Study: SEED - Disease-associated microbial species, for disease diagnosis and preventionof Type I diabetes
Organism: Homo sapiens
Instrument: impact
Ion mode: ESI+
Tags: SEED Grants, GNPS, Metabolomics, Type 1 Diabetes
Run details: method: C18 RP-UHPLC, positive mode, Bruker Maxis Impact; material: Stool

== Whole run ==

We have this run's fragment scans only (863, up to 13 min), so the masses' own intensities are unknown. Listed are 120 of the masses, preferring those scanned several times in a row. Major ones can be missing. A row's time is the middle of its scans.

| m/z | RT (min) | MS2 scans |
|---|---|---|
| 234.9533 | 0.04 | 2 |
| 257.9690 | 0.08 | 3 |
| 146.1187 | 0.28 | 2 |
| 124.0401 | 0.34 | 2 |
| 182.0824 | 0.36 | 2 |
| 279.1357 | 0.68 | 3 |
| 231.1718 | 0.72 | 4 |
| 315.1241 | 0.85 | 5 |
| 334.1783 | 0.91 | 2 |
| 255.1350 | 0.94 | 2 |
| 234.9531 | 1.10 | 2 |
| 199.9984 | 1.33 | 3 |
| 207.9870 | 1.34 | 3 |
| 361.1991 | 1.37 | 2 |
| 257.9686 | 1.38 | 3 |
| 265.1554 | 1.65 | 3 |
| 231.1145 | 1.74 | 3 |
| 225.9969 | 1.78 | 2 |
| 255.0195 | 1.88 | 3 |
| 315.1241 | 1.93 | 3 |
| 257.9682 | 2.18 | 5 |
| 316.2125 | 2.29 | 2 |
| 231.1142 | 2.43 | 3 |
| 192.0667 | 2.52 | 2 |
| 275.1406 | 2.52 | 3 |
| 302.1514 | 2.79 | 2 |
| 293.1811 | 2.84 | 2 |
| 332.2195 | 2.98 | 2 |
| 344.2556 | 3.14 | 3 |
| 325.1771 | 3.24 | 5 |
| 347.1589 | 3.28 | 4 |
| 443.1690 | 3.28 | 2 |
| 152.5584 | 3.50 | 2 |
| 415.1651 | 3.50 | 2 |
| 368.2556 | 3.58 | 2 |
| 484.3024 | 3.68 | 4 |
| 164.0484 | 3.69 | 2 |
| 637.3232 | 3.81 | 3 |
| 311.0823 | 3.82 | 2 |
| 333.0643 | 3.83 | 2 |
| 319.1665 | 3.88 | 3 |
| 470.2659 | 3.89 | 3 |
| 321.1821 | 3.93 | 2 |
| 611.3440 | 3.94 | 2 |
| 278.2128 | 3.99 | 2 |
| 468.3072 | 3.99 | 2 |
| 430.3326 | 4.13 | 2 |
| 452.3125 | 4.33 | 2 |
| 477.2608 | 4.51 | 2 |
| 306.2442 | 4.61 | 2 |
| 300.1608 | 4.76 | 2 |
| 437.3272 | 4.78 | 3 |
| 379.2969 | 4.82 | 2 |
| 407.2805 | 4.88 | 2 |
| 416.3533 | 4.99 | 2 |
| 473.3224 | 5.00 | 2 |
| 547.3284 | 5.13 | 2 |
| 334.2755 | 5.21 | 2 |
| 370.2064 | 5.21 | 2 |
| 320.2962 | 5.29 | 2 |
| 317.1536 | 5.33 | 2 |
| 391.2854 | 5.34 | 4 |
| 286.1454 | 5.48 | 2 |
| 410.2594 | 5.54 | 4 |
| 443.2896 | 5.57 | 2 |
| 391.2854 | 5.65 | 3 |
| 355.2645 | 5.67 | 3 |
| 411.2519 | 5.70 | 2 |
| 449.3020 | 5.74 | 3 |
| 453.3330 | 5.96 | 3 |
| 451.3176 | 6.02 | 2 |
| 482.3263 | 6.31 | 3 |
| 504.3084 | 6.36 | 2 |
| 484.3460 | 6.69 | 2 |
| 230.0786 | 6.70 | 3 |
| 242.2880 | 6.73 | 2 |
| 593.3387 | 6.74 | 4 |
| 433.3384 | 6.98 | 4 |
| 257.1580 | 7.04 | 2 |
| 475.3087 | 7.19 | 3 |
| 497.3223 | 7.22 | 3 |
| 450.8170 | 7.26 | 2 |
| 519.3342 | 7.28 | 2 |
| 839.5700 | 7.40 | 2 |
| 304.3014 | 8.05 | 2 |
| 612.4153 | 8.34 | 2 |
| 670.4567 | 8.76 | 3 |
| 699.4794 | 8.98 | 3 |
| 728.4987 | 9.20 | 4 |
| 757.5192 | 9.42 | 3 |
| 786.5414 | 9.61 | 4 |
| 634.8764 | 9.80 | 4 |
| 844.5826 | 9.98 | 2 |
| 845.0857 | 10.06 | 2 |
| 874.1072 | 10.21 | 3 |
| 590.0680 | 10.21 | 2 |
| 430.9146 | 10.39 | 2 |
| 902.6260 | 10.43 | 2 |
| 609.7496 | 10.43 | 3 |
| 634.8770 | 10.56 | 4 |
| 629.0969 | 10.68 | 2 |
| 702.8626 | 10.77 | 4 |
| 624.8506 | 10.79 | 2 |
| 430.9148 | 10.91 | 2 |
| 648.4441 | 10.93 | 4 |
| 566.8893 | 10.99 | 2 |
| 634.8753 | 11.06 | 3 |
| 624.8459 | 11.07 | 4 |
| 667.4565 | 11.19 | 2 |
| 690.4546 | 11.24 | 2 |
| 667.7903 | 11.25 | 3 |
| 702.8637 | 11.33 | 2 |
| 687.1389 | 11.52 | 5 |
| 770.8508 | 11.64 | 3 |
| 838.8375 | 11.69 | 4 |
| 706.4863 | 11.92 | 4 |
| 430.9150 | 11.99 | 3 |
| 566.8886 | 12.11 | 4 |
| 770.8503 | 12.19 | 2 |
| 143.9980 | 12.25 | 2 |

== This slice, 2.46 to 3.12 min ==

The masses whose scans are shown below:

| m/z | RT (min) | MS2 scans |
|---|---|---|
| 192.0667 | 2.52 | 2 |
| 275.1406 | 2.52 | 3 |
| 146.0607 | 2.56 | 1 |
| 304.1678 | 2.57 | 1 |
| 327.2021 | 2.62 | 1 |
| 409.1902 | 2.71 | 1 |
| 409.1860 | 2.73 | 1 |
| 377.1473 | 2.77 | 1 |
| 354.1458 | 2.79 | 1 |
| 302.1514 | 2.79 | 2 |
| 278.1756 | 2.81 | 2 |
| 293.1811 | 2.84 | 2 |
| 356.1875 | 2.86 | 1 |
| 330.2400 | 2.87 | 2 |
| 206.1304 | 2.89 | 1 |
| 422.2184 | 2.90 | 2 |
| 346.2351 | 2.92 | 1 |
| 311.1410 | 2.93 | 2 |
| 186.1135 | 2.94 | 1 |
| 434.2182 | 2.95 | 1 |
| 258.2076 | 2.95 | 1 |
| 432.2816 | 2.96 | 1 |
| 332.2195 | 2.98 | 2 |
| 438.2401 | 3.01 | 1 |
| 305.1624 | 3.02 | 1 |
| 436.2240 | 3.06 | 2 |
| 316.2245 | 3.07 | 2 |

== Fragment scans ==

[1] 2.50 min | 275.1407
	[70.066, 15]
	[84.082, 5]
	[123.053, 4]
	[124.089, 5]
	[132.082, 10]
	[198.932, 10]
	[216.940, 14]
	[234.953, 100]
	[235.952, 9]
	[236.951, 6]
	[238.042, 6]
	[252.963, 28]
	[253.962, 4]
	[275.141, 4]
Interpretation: Small ions: 132.082 C9H10N+, 84.082 C5H10N+, 70.066 C4H8N+. No confident formula. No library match.

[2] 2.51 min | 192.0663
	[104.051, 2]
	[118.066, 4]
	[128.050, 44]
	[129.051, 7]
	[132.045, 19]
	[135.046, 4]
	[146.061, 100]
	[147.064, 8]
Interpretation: [M+H]+ of (2-oxo-2,3-dihydro-1H-indol-3-yl)acetic acid (C10H9NO3); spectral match. O=C(O)CC1C(O)=Nc2ccccc21 Ambiguous: 2-oxo-1,2,3,4-tetrahydroquinoline-4-carboxylic acid (O=C1CC(C(=O)O)c2ccccc2N1) fits too. Compound class: Indoles and derivatives.
Fragment ions: 104.051 C7H6N+ (C3H4O3 lost); 118.066 C8H8N+ (C2H2O3 lost); 128.050 C9H6N+ (CH2O2 + H2O lost); 132.045 C8H6NO+ (C2H4O2 lost); 146.061 C9H8NO+ (CH2O2 lost)

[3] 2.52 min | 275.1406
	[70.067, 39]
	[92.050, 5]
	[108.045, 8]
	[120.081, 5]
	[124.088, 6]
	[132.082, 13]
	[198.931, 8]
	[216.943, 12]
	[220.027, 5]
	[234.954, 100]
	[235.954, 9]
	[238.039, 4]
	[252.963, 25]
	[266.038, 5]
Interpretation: Tentative composition C15H19N2O3+. This scan alone may not settle the call. Much of the strong signal is not assigned to this ion.

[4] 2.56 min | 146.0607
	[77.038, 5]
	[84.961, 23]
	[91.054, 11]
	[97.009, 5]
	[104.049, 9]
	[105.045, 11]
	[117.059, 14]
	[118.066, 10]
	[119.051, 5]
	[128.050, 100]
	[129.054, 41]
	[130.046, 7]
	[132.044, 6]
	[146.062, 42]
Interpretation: Tentative composition C9H8NO+. May be an in-source fragment. (p = 0.79).
Fragment ions: 91.054 C7H7+ (C2HNO lost); 117.059 C8H7N+•; 118.066 C8H8N+ (CO lost); 119.051 C8H7O+ (HCN lost); 128.050 C9H6N+ (H2O lost); 132.044 C8H6NO+ (CH2 lost); 146.062 C9H8NO+ precursor

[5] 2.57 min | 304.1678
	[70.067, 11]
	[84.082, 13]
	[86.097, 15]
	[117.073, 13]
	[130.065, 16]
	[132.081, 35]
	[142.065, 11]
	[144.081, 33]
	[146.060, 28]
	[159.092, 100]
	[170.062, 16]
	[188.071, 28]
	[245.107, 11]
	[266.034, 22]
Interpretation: Tentatively tryptophylvaline, CC(C)C(NC(=O)C(N)Cc1c[nH]c2ccccc12)C(=O)O or a related isomer (C16H21N3O3, [M+H]+). (p = 0.69). Class: Carboxylic acids and derivatives.
Fragment ions: 84.082 C5H10N+; 86.097 C5H12N+; 130.065 C9H8N+; 132.081 C9H10N+; 142.065 C10H8N+; 144.081 C10H10N+; 146.060 C9H8NO+; 159.092 C10H11N2+; 170.062 C11H8NO+; 188.071 C11H10NO2+; 245.107 C14H15NO3+•

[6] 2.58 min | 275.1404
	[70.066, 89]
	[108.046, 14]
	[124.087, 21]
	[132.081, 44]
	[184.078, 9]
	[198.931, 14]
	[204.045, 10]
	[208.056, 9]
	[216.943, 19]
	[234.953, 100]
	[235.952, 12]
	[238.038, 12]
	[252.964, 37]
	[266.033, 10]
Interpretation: Tentative composition C15H19N2O3+. This scan alone may not settle the call. Much of the strong signal is not assigned to this ion.

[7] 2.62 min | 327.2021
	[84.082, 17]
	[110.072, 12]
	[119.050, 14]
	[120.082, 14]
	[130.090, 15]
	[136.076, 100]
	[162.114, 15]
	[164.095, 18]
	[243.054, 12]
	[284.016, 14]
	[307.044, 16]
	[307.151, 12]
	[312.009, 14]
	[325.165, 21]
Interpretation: Small ions: 120.082 C8H10N+, 84.082 C5H10N+. No confident formula. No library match.

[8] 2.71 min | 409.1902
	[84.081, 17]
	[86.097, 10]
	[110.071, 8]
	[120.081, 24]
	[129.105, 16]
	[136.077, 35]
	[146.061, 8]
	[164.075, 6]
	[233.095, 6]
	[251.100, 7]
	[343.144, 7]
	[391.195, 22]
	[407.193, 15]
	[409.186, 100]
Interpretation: Small ions: 120.081 C8H10N+, 86.097 C5H12N+, 84.081 C5H10N+. No confident formula. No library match.

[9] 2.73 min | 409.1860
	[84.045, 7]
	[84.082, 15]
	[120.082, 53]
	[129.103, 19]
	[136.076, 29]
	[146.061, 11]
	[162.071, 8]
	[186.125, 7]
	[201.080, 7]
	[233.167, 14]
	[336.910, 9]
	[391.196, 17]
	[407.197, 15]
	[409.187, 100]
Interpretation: Small ions: 120.082 C8H10N+, 84.082 C5H10N+, 84.045 C4H6NO+. No confident formula. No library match.

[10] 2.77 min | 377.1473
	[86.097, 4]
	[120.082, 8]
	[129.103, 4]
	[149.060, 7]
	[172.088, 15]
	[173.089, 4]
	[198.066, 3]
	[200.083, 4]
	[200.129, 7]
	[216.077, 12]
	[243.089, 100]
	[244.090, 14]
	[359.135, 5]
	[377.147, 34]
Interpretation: [M+H]+ of C17H20N4O6. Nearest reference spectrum Riboflavin, Cc1cc2nc3c(=O)[nH]c(=O)nc-3n(CC(O)C(O)C(O)CO)c2cc1C; the fit is partial, so an isomer is as likely.
Fragment ions: 172.088 C10H10N3+; 198.066 C11H8N3O+; 200.083 C11H10N3O+; 359.135 C17H19N4O5+ (H2O lost); 377.147 C17H21N4O6+ precursor

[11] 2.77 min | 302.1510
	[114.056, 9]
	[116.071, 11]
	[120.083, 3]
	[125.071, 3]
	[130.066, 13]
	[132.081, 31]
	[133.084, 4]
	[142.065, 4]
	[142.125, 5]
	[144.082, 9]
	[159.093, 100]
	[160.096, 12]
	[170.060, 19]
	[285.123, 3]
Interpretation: [M+H]+ of C16H19N3O3; probably trp-pro, NC(Cc1c[nH]c2ccccc12)C(=O)N1CCCC1C(=O)O or a near isomer. (p = 0.83). Class: Carboxylic acids and derivatives.
Fragment ions: 114.056 C5H8NO2+; 116.071 C5H10NO2+; 130.066 C9H8N+; 132.081 C9H10N+; 142.065 C10H8N+; 144.082 C10H10N+; 159.093 C10H11N2+; 170.060 C11H8NO+

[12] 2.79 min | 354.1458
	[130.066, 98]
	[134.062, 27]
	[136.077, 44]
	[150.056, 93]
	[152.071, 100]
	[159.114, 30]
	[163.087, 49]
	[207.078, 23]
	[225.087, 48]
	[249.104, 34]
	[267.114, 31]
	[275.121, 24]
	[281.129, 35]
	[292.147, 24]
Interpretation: C19H20N3O4+; most likely C19H19N3O4 as [M+H]+. No structure assigned. (p = 0.85).
Structure candidates for C19H19N3O4 [M+H]+, most likely first: Cc1ncc(CO)c(C2NC(C(=O)O)Cc3c2[nH]c2ccccc32)c1O, p=46%; Cc1ncc(CO)c(C=NC(Cc2c[nH]c3ccccc23)C(=O)O)c1O, p=9%; O=C(O)C1=CC(=CC=NC(Cc2c[nH]c3ccccc23)C(=O)O)CCN1, p=3%; none of these, p=42%
Fragment ions: 130.066 C9H8N+; 134.062 C8H8NO+; 136.077 C8H10NO+; 150.056 C8H8NO2+; 152.071 C8H10NO2+; 163.087 C9H11N2O+; 207.078 C10H11N2O3+; 225.087 C10H13N2O4+; 249.104 C16H13N2O+; 267.114 C16H15N2O2+ (C3H5NO2 lost); 275.121 C18H15N2O+ (CH5NO3 lost); 281.129 C17H17N2O2+ (C2H3NO2 lost); 292.147 C18H18N3O+ (CH2O3 lost)

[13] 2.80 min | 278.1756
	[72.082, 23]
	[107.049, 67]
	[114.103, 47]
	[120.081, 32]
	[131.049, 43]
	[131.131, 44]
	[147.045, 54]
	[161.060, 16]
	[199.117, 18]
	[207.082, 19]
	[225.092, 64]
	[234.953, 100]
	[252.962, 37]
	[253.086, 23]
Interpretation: Small ions: 131.131 C5H15N4+, 120.081 C8H10N+, 72.082 C4H10N+. No confident formula. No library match.

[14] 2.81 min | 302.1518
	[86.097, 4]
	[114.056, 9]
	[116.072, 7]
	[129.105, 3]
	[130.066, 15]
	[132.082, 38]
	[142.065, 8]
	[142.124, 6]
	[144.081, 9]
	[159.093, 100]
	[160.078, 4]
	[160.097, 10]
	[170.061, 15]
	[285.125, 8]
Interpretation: [M+H]+ of C16H19N3O3; probably trp-pro, NC(Cc1c[nH]c2ccccc12)C(=O)N1CCCC1C(=O)O or a near isomer. (p = 0.82). Class: Carboxylic acids and derivatives.
Fragment ions: 114.056 C5H8NO2+; 116.072 C5H10NO2+; 130.066 C9H8N+; 132.082 C9H10N+; 142.124 C8H16NO+; 144.081 C10H10N+; 159.093 C10H11N2+; 170.061 C11H8NO+; 285.125 C16H17N2O3+ (NH3 lost)

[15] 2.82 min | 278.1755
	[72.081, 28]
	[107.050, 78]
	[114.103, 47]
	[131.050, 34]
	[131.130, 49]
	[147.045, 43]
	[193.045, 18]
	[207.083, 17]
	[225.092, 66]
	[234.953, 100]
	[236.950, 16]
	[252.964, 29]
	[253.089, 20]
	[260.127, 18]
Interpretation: Small ions: 131.130 C5H15N4+, 72.081 C4H10N+. No confident formula. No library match.

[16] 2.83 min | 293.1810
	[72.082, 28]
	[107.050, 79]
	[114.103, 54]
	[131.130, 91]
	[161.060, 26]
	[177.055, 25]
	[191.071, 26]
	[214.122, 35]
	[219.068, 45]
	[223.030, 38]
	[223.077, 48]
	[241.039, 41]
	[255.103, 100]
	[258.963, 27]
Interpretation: Small ions: 131.130 C5H15N4+, 114.103 C5H12N3+, 72.082 C4H10N+. No confident formula. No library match.

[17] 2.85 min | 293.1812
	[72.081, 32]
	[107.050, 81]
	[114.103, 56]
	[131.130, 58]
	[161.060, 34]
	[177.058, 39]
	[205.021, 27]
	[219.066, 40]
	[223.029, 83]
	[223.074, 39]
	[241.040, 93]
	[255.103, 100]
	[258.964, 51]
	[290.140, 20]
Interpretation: Small ions: 131.130 C5H15N4+, 114.103 C5H12N3+, 72.081 C4H10N+. No confident formula. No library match.

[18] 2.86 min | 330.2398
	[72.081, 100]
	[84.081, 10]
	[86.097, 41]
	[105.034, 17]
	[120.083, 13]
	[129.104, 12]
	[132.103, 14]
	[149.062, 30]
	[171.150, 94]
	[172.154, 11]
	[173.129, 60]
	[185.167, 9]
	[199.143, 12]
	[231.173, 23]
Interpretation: C16H32N3O4+; most likely C16H31N3O4 as [M+H]+. No structure assigned. This scan alone may not settle the call. (p = 0.90).
Structure candidates for C16H31N3O4 [M+H]+, most likely first: Val-Val-Ile, CCC(C)C(NC(=O)C(NC(=O)C(N)C(C)C)C(C)C)C(=O)O, p=6%; Val-Val-Leu, CC(C)CC(NC(=O)C(NC(=O)C(N)C(C)C)C(C)C)C(=O)O, p=4%; none of these, p=90%
Fragment ions: 72.081 C4H10N+; 84.081 C5H10N+; 86.097 C5H12N+; 105.034 C7H5O+; 129.104 C6H13N2O+; 132.103 C6H14NO2+; 149.062 C9H9O2+; 171.150 C9H19N2O+; 173.129 C8H17N2O2+; 185.167 C10H21N2O+; 231.173 C11H23N2O3+ (C5H9NO lost)

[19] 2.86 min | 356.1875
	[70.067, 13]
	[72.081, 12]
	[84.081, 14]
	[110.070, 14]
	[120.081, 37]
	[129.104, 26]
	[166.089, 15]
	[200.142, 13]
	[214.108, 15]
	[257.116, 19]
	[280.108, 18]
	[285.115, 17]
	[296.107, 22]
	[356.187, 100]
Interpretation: Tentative composition C21H26NO4+.

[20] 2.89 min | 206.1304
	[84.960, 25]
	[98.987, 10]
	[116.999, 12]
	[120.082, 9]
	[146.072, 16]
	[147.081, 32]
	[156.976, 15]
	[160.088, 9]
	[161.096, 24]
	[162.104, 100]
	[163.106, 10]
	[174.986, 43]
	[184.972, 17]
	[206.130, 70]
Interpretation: [M+H]+ of C11H15N3O; best candidate, uncertain: 2-(2-amino-5,6-dimethylbenzimidazol-1-yl)ethanol, Cc1cc2nc(N)n(CCO)c2cc1C. (p = 0.62). Class: Benzimidazoles. This scan alone may not settle the call.
Structure candidates for C11H15N3O [M+H]+, most likely first: 2-(2-amino-5,6-dimethylbenzimidazol-1-yl)ethanol, Cc1cc2nc(N)n(CCO)c2cc1C, p=62%; none of these, p=38%
Fragment ions: 120.082 C8H10N+ (C3H6N2O lost); 146.072 C8H8N3+ (C3H8O lost); 147.081 C10H11O+ (CH5N3 lost); 160.088 C9H10N3+ (C2H6O lost); 162.104 C9H12N3+ (C2H4O lost); 206.130 C11H16N3O+ precursor

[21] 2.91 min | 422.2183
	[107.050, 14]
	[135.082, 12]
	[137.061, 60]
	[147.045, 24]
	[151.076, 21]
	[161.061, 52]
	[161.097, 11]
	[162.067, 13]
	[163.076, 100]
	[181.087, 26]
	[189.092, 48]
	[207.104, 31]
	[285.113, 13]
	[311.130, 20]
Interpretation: C22H32NO7+; most likely C22H28O7 as [M+NH4]+. No structure assigned. (p = 0.98).
Fragment ions: 107.050 C7H7O+; 135.082 C9H11O+; 137.061 C8H9O2+; 147.045 C9H7O2+; 151.076 C9H11O2+; 161.061 C10H9O2+; 161.097 C11H13O+; 163.076 C10H11O2+; 181.087 C10H13O3+; 189.092 C12H13O2+; 207.104 C12H15O3+; 311.130 C19H19O4+

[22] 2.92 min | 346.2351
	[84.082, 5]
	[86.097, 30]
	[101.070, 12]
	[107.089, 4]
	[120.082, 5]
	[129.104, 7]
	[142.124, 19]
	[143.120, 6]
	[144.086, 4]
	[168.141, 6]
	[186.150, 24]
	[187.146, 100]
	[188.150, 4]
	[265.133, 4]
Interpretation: C16H32N3O5+; most likely C16H31N3O5 as [M+H]+. No structure assigned. (p = 0.92). Class: Polypeptides.
Structure candidates for C16H31N3O5 [M+H]+, most likely first: Thr-Ile-Leu, CCC(C)C(NC(=O)C(N)C(C)O)C(=O)NC(CC(C)C)C(=O)O, p=10%; Thr-Ile-Ile, CCC(C)C(NC(=O)C(NC(=O)C(N)C(C)O)C(C)CC)C(=O)O, p=8%; Thr-Leu-Ile, CCC(C)C(NC(=O)C(CC(C)C)NC(=O)C(N)C(C)O)C(=O)O, p=5%; Thr-Leu-Leu, CC(C)CC(NC(=O)C(CC(C)C)NC(=O)C(N)C(C)O)C(=O)O, p=4%; none of these, p=73%
Fragment ions: 84.082 C5H10N+; 86.097 C5H12N+; 120.082 C8H10N+; 129.104 C6H13N2O+; 142.124 C8H16NO+; 143.120 C7H15N2O+; 186.150 C10H20NO2+; 187.146 C9H19N2O2+

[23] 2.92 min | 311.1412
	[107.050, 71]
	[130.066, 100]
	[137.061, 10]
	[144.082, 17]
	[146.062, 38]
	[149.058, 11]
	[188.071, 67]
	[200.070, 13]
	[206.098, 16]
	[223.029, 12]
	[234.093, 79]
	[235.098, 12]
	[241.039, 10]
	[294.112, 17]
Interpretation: Tentatively O=C(O)C(Cc1c[nH]c2ccccc12)NCc1ccc(O)cc1 or a related isomer (C18H18N2O3, [M+H]+). (p = 0.51).
Structure candidates for C18H18N2O3 [M+H]+, most likely first: O=C(O)C(Cc1c[nH]c2ccccc12)NCc1ccc(O)cc1, p=28%; O=C(O)C(Cc1c[nH]c2ccccc12)NCc1ccccc1O, p=4%; none of these, p=68%
Fragment ions: 107.050 C7H7O+; 130.066 C9H8N+; 137.061 C8H9O2+; 144.082 C10H10N+; 146.062 C9H8NO+; 188.071 C11H10NO2+; 206.098 C15H12N+; 234.093 C16H12NO+ (C2H7NO2 lost); 294.112 C18H16NO3+ (NH3 lost)

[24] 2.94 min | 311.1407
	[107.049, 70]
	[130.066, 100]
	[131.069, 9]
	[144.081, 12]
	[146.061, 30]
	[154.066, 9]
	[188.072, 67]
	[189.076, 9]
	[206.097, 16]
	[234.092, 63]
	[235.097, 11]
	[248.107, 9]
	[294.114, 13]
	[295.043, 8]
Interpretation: Tentatively O=C(O)C(Cc1c[nH]c2ccccc12)NCc1ccc(O)cc1 or a related isomer (C18H18N2O3, [M+H]+). (p = 0.51).
Structure candidates for C18H18N2O3 [M+H]+, most likely first: O=C(O)C(Cc1c[nH]c2ccccc12)NCc1ccc(O)cc1, p=28%; O=C(O)C(Cc1c[nH]c2ccccc12)NCc1ccccc1O, p=4%; none of these, p=68%
Fragment ions: 107.049 C7H7O+; 130.066 C9H8N+; 144.081 C10H10N+; 146.061 C9H8NO+; 154.066 C11H8N+; 188.072 C11H10NO2+; 206.097 C15H12N+; 234.092 C16H12NO+ (C2H7NO2 lost); 248.107 C17H14NO+ (CH5NO2 lost); 294.114 C18H16NO3+ (NH3 lost)

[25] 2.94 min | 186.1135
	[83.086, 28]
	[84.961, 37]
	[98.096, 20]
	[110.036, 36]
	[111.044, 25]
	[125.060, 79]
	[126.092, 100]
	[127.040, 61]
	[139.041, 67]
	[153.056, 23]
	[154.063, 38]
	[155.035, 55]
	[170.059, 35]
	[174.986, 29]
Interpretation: C9H16NO3+; most likely C9H15NO3 as [M+H]+. No structure assigned. (p = 0.82).
Fragment ions: 83.086 C6H11+; 98.096 C6H12N+ (C3H4O3 lost); 110.036 C6H6O2+•; 111.044 C6H7O2+ (C3H9NO lost); 125.060 C7H9O2+ (C2H7NO lost); 126.092 C7H12NO+ (C2H4O2 lost); 127.040 C6H7O3+ (C3H9N lost); 154.063 C8H10O3+•

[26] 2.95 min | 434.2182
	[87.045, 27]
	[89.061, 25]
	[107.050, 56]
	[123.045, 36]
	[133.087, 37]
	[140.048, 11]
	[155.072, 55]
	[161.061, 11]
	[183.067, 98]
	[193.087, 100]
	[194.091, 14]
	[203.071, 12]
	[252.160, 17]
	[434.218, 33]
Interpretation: Small ions: 89.061 C4H9O2+, 87.045 C4H7O2+. No confident formula. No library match.

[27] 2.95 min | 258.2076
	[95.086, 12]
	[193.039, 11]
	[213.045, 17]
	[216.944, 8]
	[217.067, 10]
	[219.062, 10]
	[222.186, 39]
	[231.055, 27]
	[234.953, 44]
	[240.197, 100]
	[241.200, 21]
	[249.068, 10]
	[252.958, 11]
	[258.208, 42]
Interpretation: C14H28NO3+; most likely C14H27NO3 as [M+H]+. No structure assigned. This scan alone may not settle the call. (p = 0.73).
Fragment ions: 95.086 C7H11+; 222.186 C14H24NO+ (2 H2O lost); 240.197 C14H26NO2+ (H2O lost); 258.208 C14H28NO3+ precursor

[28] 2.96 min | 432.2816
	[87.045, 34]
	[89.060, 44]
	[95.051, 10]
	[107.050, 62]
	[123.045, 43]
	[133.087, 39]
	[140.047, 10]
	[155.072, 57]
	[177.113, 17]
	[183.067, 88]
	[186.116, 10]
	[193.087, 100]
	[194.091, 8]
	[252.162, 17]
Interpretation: Likely Nonaethylene glycol, OCCOCCOCCOCCOCCOCCOCCOCCOCCO (C18H38O10, [M+NH4]+). (p = 0.89).
Structure candidates for C18H38O10 [M+NH4]+, most likely first: Nonaethylene glycol, OCCOCCOCCOCCOCCOCCOCCOCCOCCO, p=89%; none of these, p=11%
Fragment ions: 87.045 C4H7O2+; 89.060 C4H9O2+ (piece *CCOCCO); 95.051 C6H7O+; 107.050 C7H7O+; 123.045 C7H7O2+; 133.087 C6H13O3+ (piece *CCOCCOCCO); 140.047 C7H8O3+•; 155.072 C8H11O3+; 177.113 C8H17O4+ (piece *CCOCCOCCOCCO); 183.067 C9H11O4+; 193.087 C11H13O3+

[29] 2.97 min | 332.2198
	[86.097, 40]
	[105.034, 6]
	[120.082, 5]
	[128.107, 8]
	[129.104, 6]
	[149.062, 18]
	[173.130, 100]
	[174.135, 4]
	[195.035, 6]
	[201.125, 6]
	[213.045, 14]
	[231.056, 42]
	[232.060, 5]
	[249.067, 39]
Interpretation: Tentative composition C15H30N3O5+. (p = 0.65).
Structure candidates for C15H29N3O5 [M+H]+, most likely first: Ser-Leu-Leu, CC(C)CC(NC(=O)C(CC(C)C)NC(=O)C(N)CO)C(=O)O, p=20%; Ser-Ile-Ile, CCC(C)C(NC(=O)C(NC(=O)C(N)CO)C(C)CC)C(=O)O, p=15%; Ser-Ile-Leu, CCC(C)C(NC(=O)C(N)CO)C(=O)NC(CC(C)C)C(=O)O, p=8%; Thr-Val-Ile, CCC(C)C(NC(=O)C(NC(=O)C(N)C(C)O)C(C)C)C(=O)O, p=7%; Thr-Val-Leu, CC(C)CC(NC(=O)C(NC(=O)C(N)C(C)O)C(C)C)C(=O)O, p=4%; none of these, p=46%
Fragment ions: 86.097 C5H12N+; 105.034 C7H5O+; 120.082 C8H10N+; 129.104 C6H13N2O+; 149.062 C9H9O2+; 173.130 C8H17N2O2+; 201.125 C9H17N2O3+

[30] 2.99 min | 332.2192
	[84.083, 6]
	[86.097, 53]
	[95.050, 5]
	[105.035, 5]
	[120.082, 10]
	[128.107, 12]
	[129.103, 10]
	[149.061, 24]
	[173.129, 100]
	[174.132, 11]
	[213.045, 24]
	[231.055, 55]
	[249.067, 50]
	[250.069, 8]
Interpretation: C15H30N3O5+; most likely C15H29N3O5 as [M+H]+. No structure assigned. (p = 0.73).
Structure candidates for C15H29N3O5 [M+H]+, most likely first: Ser-Ile-Ile, CCC(C)C(NC(=O)C(NC(=O)C(N)CO)C(C)CC)C(=O)O, p=20%; Ser-Leu-Leu, CC(C)CC(NC(=O)C(CC(C)C)NC(=O)C(N)CO)C(=O)O, p=15%; Ser-Ile-Leu, CCC(C)C(NC(=O)C(N)CO)C(=O)NC(CC(C)C)C(=O)O, p=9%; Ser-Leu-Ile, CCC(C)C(NC(=O)C(CC(C)C)NC(=O)C(N)CO)C(=O)O, p=7%; Thr-Val-Ile, CCC(C)C(NC(=O)C(NC(=O)C(N)C(C)O)C(C)C)C(=O)O, p=5%; none of these, p=44%
Fragment ions: 84.083 C5H10N+; 86.097 C5H12N+; 95.050 C6H7O+; 105.035 C7H5O+; 120.082 C8H10N+; 128.107 C7H14NO+; 129.103 C6H13N2O+; 149.061 C9H9O2+; 173.129 C8H17N2O2+

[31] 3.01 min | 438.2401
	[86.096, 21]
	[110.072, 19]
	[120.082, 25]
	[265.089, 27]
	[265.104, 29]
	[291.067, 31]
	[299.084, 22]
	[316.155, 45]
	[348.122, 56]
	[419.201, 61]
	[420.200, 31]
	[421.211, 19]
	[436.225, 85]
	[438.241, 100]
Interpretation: Small ions: 120.082 C8H10N+, 86.096 C5H12N+. No confident formula. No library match.

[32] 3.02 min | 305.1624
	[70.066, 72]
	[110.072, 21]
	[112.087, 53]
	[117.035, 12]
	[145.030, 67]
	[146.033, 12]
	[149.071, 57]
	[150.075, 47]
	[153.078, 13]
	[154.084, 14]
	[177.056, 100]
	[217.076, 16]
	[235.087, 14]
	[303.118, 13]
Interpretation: Tentative composition C15H21N4O3+. (p = 0.80).
Fragment ions: 70.066 C4H8N+; 110.072 C5H8N3+; 112.087 C5H10N3+; 117.035 C8H5O+; 145.030 C9H5O2+; 149.071 C8H9N2O+; 153.078 C6H9N4O+; 177.056 C10H9O3+; 217.076 C12H11NO3+•

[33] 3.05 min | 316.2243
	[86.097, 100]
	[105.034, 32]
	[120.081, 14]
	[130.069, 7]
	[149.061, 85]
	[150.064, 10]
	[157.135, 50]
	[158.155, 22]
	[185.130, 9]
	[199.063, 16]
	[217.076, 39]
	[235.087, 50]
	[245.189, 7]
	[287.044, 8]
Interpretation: C15H30N3O4+; most likely C15H29N3O4 as [M+H]+. No structure assigned. (p = 0.89).
Structure candidates for C15H29N3O4 [M+H]+, most likely first: Ala-Leu-Leu, CC(C)CC(NC(=O)C(CC(C)C)NC(=O)C(C)N)C(=O)O, p=12%; Ala-Leu-Ile, CCC(C)C(NC(=O)C(CC(C)C)NC(=O)C(C)N)C(=O)O, p=5%; Ala-Ile-Ile, CCC(C)C(NC(=O)C(NC(=O)C(C)N)C(C)CC)C(=O)O, p=4%; Ala-Ile-Leu, CCC(C)C(NC(=O)C(C)N)C(=O)NC(CC(C)C)C(=O)O, p=4%; none of these, p=75%
Fragment ions: 86.097 C5H12N+; 105.034 C7H5O+; 120.081 C8H10N+; 149.061 C9H9O2+; 157.135 C8H17N2O+; 158.155 C9H20NO+; 185.130 C9H17N2O2+; 245.189 C12H25N2O3+ (C3H5NO lost)

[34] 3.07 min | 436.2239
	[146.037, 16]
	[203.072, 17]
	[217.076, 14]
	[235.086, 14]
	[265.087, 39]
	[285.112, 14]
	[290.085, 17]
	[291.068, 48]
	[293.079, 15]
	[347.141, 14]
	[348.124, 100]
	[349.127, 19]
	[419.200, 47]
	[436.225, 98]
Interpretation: C25H30N3O4+; most likely C25H29N3O4 as [M+H]+. No structure assigned. (p = 0.94).
Structure candidates for C25H29N3O4 [M+H]+, most likely first: Cadabicine, O=C1C=Cc2ccc(O)c(c2)Oc2ccc(cc2)C=CC(=O)NCCCNCCCCN1, p=28%; O=C1C=Cc2ccc(cc2)Oc2cc(ccc2O)C=CC(=O)NCCCNCCCCN1 (in silico), p=8%; none of these, p=64%
Fragment ions: 203.072 C12H11O3+; 217.076 C15H9N2+; 235.086 C12H13NO4+•; 265.087 C17H13O3+; 285.112 C15H15N3O3+•; 290.085 C18H12NO3+; 291.068 C18H11O4+; 347.141 C21H19N2O3+ (C4H11NO lost); 348.124 C21H18NO4+ (C4H12N2 lost); 419.200 C25H27N2O4+ (NH3 lost); 436.225 C25H30N3O4+ precursor

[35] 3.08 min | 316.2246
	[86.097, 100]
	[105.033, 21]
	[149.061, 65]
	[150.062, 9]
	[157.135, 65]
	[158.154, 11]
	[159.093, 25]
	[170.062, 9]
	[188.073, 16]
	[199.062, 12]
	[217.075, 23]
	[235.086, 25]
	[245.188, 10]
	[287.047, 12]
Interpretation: C15H30N3O4+; most likely C15H29N3O4 as [M+H]+. No structure assigned. This scan alone may not settle the call. (p = 0.89).
Structure candidates for C15H29N3O4 [M+H]+, most likely first: Ala-Leu-Leu, CC(C)CC(NC(=O)C(CC(C)C)NC(=O)C(C)N)C(=O)O, p=10%; Ala-Leu-Ile, CCC(C)C(NC(=O)C(CC(C)C)NC(=O)C(C)N)C(=O)O, p=4%; Ala-Ile-Ile, CCC(C)C(NC(=O)C(NC(=O)C(C)N)C(C)CC)C(=O)O, p=3%; Ala-Ile-Leu, CCC(C)C(NC(=O)C(C)N)C(=O)NC(CC(C)C)C(=O)O, p=3%; none of these, p=80%
Fragment ions: 86.097 C5H12N+; 149.061 C9H9O2+; 157.135 C8H17N2O+; 159.093 C10H11N2+; 170.062 C11H8NO+; 245.188 C12H25N2O3+ (C3H5NO lost)

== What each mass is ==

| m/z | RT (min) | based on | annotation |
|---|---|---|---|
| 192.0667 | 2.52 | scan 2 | putatively (2-oxo-2,3-dihydro-1H-indol-3-yl)acetic acid or an isomer, C10H9NO3 [M+H]+ |
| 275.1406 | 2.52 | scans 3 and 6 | tentatively C15H19N2O3+ (the spectrum may be mixed) |
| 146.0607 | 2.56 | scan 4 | tentatively C9H8NO+ |
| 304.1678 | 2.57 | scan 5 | tentatively tryptophylvaline or an isomer, C16H21N3O3 [M+H]+ |
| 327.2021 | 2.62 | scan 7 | unassigned |
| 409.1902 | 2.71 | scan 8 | unassigned |
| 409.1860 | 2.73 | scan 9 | unassigned |
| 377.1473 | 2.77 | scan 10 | tentatively Riboflavin or an isomer, C17H20N4O6 [M+H]+ |
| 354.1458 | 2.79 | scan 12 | probably C19H19N3O4 [M+H]+ |
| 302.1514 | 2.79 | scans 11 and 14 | likely trp-pro or an isomer, C16H19N3O3 [M+H]+ |
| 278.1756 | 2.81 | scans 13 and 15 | unassigned |
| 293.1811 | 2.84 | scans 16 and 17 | unassigned |
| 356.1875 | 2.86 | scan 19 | tentatively C21H26NO4+ |
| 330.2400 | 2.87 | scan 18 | probably C16H31N3O4 [M+H]+ |
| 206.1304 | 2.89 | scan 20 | tentatively 2-(2-amino-5,6-dimethylbenzimidazol-1-yl)ethanol, C11H15N3O [M+H]+ |
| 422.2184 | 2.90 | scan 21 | probably C22H28O7 [M+NH4]+ |
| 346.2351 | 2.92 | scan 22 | probably C16H31N3O5 [M+H]+ |
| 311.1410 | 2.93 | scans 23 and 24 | tentatively O=C(O)C(Cc1c[nH]c2ccccc12)NCc1ccc(O)cc1 or an isomer, C18H18N2O3 [M+H]+ |
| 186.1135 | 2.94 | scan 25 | probably C9H15NO3 [M+H]+ |
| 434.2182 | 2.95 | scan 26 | unassigned |
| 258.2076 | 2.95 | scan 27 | probably C14H27NO3 [M+H]+ |
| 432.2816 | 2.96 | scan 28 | likely Nonaethylene glycol, C18H38O10 [M+NH4]+, usually a lab contaminant |
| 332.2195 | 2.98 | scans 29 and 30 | probably C15H29N3O5 [M+H]+ |
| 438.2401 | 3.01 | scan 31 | unassigned |
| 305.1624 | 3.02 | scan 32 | tentatively C15H21N4O3+ |
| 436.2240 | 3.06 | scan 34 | probably C25H29N3O4 [M+H]+ |
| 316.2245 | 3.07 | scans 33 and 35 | probably C15H29N3O4 [M+H]+ |